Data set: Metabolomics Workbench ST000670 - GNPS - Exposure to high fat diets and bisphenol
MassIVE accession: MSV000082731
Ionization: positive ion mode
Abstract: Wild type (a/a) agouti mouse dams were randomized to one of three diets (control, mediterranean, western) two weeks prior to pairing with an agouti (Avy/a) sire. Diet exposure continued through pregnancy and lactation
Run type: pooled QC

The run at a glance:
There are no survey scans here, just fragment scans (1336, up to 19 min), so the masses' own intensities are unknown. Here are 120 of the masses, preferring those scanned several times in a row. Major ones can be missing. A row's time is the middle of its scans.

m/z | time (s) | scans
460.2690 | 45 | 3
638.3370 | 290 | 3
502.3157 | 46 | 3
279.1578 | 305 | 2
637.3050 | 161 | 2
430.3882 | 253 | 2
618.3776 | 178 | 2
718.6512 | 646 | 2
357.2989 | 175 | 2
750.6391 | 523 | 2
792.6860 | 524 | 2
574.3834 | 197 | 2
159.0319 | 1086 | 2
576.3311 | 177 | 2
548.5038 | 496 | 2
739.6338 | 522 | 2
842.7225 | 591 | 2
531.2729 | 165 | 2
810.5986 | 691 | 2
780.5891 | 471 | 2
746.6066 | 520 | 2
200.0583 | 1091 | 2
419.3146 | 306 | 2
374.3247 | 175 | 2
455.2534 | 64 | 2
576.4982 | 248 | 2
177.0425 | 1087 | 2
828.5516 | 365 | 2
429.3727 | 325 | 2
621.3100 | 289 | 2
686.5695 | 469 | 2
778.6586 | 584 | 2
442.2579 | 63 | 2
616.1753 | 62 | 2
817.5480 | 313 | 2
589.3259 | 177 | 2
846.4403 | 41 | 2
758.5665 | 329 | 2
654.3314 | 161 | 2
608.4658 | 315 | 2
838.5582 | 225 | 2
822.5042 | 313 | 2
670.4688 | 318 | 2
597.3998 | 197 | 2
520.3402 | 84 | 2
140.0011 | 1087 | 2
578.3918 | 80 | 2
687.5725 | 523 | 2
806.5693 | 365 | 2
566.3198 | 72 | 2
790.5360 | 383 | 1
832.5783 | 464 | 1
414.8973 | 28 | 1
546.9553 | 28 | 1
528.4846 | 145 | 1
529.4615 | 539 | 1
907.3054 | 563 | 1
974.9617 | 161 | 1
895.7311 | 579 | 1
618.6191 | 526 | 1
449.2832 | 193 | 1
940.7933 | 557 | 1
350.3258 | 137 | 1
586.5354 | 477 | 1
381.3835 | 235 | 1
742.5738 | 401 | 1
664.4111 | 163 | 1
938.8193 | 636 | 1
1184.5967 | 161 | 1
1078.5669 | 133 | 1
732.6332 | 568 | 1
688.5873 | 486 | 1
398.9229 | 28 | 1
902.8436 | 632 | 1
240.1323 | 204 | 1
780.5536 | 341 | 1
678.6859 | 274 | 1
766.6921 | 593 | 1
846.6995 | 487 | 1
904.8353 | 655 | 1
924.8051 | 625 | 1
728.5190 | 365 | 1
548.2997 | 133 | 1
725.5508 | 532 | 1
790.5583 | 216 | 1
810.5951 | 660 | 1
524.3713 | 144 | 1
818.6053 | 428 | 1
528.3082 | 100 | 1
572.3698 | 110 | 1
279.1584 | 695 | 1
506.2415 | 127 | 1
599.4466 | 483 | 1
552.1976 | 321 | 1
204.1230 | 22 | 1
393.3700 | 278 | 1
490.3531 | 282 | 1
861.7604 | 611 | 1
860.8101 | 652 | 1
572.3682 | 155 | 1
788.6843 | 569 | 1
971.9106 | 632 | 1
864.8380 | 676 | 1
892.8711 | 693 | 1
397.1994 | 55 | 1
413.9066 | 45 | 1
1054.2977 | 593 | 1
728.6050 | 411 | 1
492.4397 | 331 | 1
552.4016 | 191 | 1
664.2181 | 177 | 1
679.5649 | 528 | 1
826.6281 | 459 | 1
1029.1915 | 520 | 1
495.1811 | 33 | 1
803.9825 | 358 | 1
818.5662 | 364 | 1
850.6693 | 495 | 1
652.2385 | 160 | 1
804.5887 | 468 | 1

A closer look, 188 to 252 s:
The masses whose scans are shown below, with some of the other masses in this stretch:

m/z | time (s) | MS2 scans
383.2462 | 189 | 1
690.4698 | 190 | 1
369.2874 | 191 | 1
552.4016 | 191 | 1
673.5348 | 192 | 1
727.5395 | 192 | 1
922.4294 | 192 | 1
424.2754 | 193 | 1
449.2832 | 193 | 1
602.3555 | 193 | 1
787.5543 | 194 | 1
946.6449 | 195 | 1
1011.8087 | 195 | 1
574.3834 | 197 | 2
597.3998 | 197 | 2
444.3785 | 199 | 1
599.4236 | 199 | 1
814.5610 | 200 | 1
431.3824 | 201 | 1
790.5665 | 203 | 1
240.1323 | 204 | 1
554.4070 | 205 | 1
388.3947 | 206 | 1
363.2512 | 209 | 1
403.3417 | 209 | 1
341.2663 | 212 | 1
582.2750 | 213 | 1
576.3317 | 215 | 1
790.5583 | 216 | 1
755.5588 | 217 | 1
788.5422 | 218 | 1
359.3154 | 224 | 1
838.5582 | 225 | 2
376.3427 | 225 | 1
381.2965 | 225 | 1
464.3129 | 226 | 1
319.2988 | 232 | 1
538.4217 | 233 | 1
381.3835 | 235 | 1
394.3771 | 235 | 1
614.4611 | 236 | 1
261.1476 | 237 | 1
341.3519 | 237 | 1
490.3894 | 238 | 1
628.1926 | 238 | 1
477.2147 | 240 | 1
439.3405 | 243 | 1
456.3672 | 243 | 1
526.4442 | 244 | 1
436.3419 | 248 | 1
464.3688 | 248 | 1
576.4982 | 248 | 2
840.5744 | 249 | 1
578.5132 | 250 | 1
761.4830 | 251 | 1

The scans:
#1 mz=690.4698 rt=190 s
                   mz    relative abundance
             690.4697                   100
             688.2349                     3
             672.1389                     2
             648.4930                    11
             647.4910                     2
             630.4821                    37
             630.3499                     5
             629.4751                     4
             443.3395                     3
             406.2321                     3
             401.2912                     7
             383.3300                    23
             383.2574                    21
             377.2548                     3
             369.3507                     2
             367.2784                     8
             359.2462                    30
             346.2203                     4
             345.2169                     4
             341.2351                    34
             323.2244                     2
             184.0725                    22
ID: Tentative formulas, best first: C36H69NO9P+, score 0.18. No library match.

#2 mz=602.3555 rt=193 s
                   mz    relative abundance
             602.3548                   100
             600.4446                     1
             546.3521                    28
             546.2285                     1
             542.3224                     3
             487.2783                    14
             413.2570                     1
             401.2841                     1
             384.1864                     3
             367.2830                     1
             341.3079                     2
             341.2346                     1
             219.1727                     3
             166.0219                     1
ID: Tentatively Cn1c(=O)n(Cc2cc(C(C)(C)C)c(O)c(C(C)(C)C)c2)c(=O)n(Cc2cc(C(C)(C)C)c(O)c(C(C)(C)C)c2)c1=O (C34H49N3O5, [M+Na]+). This scan alone may not settle the call. (p = 0.70).
Ranked candidates for C34H49N3O5 [M+Na]+:
  Cn1c(=O)n(Cc2cc(C(C)(C)C)c(O)c(C(C)(C)C)c2)c(=O)n(Cc2cc(C(C)(C)C)c(O)c(C(C)(C)C)c2)c1=O, p=0.70
  not listed, p=0.30

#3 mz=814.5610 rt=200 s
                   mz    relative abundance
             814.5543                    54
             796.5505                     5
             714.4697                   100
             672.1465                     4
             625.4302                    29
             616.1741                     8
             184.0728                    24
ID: A weak lead: PC 36:4;O2, C44H80NO10P, [M+H]+. (p = 0.67)

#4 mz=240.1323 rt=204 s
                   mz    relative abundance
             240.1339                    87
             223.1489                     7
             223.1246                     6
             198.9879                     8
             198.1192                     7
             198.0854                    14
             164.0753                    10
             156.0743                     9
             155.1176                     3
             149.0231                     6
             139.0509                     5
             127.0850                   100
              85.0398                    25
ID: Losses from the precursor: C3H6 to 198.0854. Low-mass fragments fit 85.0398 C3H5N2O+. No formula scored well. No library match.

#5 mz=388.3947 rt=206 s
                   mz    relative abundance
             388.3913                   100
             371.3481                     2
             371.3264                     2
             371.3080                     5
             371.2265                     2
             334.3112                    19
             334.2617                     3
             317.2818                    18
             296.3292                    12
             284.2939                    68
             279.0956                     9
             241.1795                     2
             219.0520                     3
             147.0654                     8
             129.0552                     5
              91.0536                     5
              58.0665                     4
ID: Ion formula probably C27H50N+.

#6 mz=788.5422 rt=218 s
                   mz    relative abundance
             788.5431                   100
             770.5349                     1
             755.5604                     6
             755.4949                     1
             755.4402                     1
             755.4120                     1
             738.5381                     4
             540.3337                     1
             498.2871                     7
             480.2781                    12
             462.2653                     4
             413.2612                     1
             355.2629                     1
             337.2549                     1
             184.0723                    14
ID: Ion formula probably C42H79NO10P+.

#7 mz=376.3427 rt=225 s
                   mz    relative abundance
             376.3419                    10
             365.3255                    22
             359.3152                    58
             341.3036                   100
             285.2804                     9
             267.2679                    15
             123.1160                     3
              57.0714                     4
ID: Losses from the precursor: NH3 to 359.3152, H2O + NH3 to 341.3036. Ion C21H46NO4+, likely [M+NH4]+ of C21H42O4; structure open. (p = 0.98) Likely class: Glycerolipids.

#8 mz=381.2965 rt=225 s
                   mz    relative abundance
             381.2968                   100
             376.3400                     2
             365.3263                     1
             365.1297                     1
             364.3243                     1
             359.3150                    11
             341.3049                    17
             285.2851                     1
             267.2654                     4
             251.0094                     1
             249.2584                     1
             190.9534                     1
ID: Comes out with scan 7, and the two masses fit one molecule, C21H42O4, as [M+NH4]+ there and [M+Na]+ here. The ion is then C21H42NaO4+.

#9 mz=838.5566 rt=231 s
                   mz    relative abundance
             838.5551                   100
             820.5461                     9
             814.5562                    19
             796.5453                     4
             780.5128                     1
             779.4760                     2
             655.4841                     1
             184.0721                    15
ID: Losses from the precursor: H2O to 820.5461, C2H2O to 796.5453. No formula scored well. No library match.

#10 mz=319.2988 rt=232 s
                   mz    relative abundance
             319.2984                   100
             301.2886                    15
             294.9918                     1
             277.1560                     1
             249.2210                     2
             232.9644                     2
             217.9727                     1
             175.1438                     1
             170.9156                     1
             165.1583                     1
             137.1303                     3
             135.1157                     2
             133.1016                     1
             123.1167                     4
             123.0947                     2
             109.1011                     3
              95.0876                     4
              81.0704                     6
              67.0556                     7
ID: Fragments: 301.2886 C22H37+, 81.0704 C6H9+. The ion is C22H39O+. (p = 0.97)

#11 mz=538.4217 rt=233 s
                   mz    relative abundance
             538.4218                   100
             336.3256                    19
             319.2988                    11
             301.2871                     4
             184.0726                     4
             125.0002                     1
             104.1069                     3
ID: Low-mass fragments fit 104.1069 C5H14NO+. Tentative formulas, best first: C30H56N3O5+, score 0.20. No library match.

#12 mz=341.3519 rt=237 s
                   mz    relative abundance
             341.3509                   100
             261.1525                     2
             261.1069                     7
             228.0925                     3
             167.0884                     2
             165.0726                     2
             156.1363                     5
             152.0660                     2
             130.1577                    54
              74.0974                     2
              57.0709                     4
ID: Low-mass fragments fit 130.1577 C8H20N+, 57.0709 C4H9+. Tentative formulas, best first: C21H45N2O+, score 0.38. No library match.

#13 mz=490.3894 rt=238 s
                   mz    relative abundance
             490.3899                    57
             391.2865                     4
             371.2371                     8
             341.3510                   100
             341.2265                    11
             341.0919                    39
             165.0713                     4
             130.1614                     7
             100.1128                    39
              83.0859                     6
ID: Ion formula probably C30H52NO4+. This scan alone may not settle the call.

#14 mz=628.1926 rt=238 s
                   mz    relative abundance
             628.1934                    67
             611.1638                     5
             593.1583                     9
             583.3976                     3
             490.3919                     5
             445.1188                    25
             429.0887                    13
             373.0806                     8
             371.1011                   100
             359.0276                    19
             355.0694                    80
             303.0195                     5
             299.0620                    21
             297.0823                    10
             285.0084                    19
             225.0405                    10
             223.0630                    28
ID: Reads as siloxane background ion. (p = 0.95)

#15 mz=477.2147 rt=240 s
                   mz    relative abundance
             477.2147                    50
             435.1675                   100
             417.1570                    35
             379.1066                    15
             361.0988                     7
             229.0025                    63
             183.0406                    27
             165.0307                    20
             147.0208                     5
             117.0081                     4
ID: Losses from the precursor: C3H6 to 435.1675. Ion formula probably C22H39O7P2+. (p = 0.74)

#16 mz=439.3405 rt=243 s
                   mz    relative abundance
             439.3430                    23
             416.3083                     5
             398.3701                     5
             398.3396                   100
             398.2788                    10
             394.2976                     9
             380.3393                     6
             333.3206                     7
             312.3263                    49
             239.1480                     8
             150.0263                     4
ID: Tentatively CCCCCCCCCCCCCCCCCC=C1CC(CO)(COC(C)=O)OC1=O or a related isomer (C26H46O5, [M+H]+). This scan alone may not settle the call. (p = 0.51).
Ranked candidates for C26H46O5 [M+H]+:
  CCCCCCCCCCCCCCCCCC=C1CC(CO)(COC(C)=O)OC1=O, p=0.37
  not listed, p=0.63

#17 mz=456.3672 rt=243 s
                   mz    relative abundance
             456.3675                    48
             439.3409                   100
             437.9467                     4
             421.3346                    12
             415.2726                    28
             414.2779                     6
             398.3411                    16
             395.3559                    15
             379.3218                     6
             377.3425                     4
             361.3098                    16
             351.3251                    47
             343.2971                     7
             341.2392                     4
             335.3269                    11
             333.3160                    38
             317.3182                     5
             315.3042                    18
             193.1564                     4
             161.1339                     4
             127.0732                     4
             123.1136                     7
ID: Elutes with scan 16, and the two masses fit one molecule, C26H46O5, as [M+H]+ there and [M+NH4]+ here. The ion is then C26H50NO5+.
Ranked candidates for C26H46O5 [M+NH4]+:
  CCCCCCCCCCCCCCCCCC=C1CC(CO)(COC(C)=O)OC1=O, p=0.23
  not listed, p=0.77

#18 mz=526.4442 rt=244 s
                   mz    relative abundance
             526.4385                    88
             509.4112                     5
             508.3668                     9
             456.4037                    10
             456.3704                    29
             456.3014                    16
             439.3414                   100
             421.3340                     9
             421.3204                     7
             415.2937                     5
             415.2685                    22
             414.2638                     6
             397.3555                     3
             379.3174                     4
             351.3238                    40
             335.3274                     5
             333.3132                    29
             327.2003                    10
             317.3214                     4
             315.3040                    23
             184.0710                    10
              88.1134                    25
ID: Tentative formulas, best first: C31H60NO5+, score 0.28. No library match.

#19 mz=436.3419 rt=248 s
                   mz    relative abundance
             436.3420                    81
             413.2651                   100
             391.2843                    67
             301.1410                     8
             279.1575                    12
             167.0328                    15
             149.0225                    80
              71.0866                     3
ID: Losses from the precursor: C2H7N to 391.2843. Ion C26H46NO4+, likely [M+NH4]+ of C26H42O4; structure open. This scan alone may not settle the call. (p = 0.84)

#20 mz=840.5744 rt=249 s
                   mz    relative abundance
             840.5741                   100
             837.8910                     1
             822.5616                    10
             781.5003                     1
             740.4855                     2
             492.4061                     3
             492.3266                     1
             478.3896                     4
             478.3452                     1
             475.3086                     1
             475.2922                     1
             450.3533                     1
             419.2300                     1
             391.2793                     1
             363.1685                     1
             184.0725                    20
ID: Losses from the precursor: H2O to 822.5616. Peaks explained: 822.5616 C46H81NO9P+, 184.0725 C5H15NO4P+. Ion formula probably C46H83NO10P+. (p = 0.83) Likely class: Glycerophospholipids.

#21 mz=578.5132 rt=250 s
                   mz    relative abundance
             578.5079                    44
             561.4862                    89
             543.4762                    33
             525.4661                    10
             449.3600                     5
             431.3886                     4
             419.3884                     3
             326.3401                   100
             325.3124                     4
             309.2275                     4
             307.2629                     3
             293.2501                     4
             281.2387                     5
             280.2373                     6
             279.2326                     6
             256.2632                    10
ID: Assigned ions: 561.4862 C36H65O4+, 543.4762 C36H63O3+, 326.3401 C21H44NO+. Ion formula probably C36H68NO4+. (p = 0.51)

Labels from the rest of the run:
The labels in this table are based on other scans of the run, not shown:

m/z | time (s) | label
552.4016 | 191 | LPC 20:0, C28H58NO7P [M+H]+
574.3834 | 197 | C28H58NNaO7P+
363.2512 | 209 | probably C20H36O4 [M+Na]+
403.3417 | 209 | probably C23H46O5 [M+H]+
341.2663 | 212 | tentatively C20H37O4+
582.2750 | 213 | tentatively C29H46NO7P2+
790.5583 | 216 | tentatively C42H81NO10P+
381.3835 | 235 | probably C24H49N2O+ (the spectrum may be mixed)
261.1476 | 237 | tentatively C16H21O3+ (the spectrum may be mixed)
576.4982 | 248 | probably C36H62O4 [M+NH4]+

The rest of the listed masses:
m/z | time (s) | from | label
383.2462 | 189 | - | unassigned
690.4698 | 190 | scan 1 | unassigned
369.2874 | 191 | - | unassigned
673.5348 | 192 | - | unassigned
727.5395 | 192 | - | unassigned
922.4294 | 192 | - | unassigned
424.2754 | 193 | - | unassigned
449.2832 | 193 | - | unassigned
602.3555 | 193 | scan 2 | tentatively Cn1c(=O)n(Cc2cc(C(C)(C)C)c(O)c(C(C)(C)C)c2)c(=O)n(Cc2cc(C(C)(C)C)c(O)c(C(C)(C)C)c2)c1=O, C34H49N3O5 [M+Na]+, usually a lab contaminant
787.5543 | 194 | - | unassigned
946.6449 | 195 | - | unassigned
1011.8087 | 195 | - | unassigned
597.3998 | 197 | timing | probably [M+NH4]+ of the molecule that gives 602.3555 (C34H49N3O5), usually a lab contaminant
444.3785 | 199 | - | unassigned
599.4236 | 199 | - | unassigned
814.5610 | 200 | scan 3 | tentatively PC 36:4;O2, C44H80NO10P [M+H]+
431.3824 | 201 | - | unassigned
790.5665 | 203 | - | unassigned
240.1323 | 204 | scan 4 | unassigned
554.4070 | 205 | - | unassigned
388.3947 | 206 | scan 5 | tentatively C27H50N+
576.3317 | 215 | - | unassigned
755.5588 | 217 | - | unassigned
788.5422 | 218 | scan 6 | tentatively C42H79NO10P+
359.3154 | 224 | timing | probably [M+H]+ of the molecule that gives 376.3427 (C21H42O4)
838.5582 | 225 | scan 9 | unassigned
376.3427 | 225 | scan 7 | probably C21H42O4 [M+NH4]+
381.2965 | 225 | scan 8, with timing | probably [M+Na]+ of the molecule that gives 376.3427 (C21H42O4)
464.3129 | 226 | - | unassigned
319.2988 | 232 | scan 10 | C22H39O+
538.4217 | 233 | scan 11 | unassigned
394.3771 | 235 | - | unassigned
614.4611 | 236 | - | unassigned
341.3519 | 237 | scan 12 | unassigned
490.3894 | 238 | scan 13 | tentatively C30H52NO4+
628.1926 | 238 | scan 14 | probably a siloxane background ion
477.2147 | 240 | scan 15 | tentatively C22H39O7P2+
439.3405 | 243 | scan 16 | tentatively CCCCCCCCCCCCCCCCCC=C1CC(CO)(COC(C)=O)OC1=O or an isomer, C26H46O5 [M+H]+
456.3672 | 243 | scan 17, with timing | probably [M+NH4]+ of the molecule that gives 439.3405 (tentatively CCCCCCCCCCCCCCCCCC=C1CC(CO)(COC(C)=O)OC1=O or an isomer)
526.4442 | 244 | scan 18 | unassigned
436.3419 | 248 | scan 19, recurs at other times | probably C26H42O4 [M+NH4]+ (perhaps background, or a peak's tail)
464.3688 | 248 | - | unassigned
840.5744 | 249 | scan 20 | tentatively C46H83NO10P+
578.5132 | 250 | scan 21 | tentatively C36H68NO4+
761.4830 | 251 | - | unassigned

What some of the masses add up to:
- At 193 s, 2 masses probably come from one molecule, tentatively Cn1c(=O)n(Cc2cc(C(C)(C)C)c(O)c(C(C)(C)C)c2)c(=O)n(Cc2cc(C(C)(C)C)c(O)c(C(C)(C)C)c2)c1=O (C34H49N3O5), usually a lab contaminant: 602.3555 [M+Na]+ and 597.3998 [M+NH4]+.
- At 225 s, 3 masses probably come from one molecule, C21H42O4: 376.3427 [M+NH4]+, 359.3154 [M+H]+ and 381.2965 [M+Na]+.
- At 243 s, 2 masses probably come from one molecule, tentatively CCCCCCCCCCCCCCCCCC=C1CC(CO)(COC(C)=O)OC1=O or an isomer (C26H46O5): 439.3405 [M+H]+ and 456.3672 [M+NH4]+.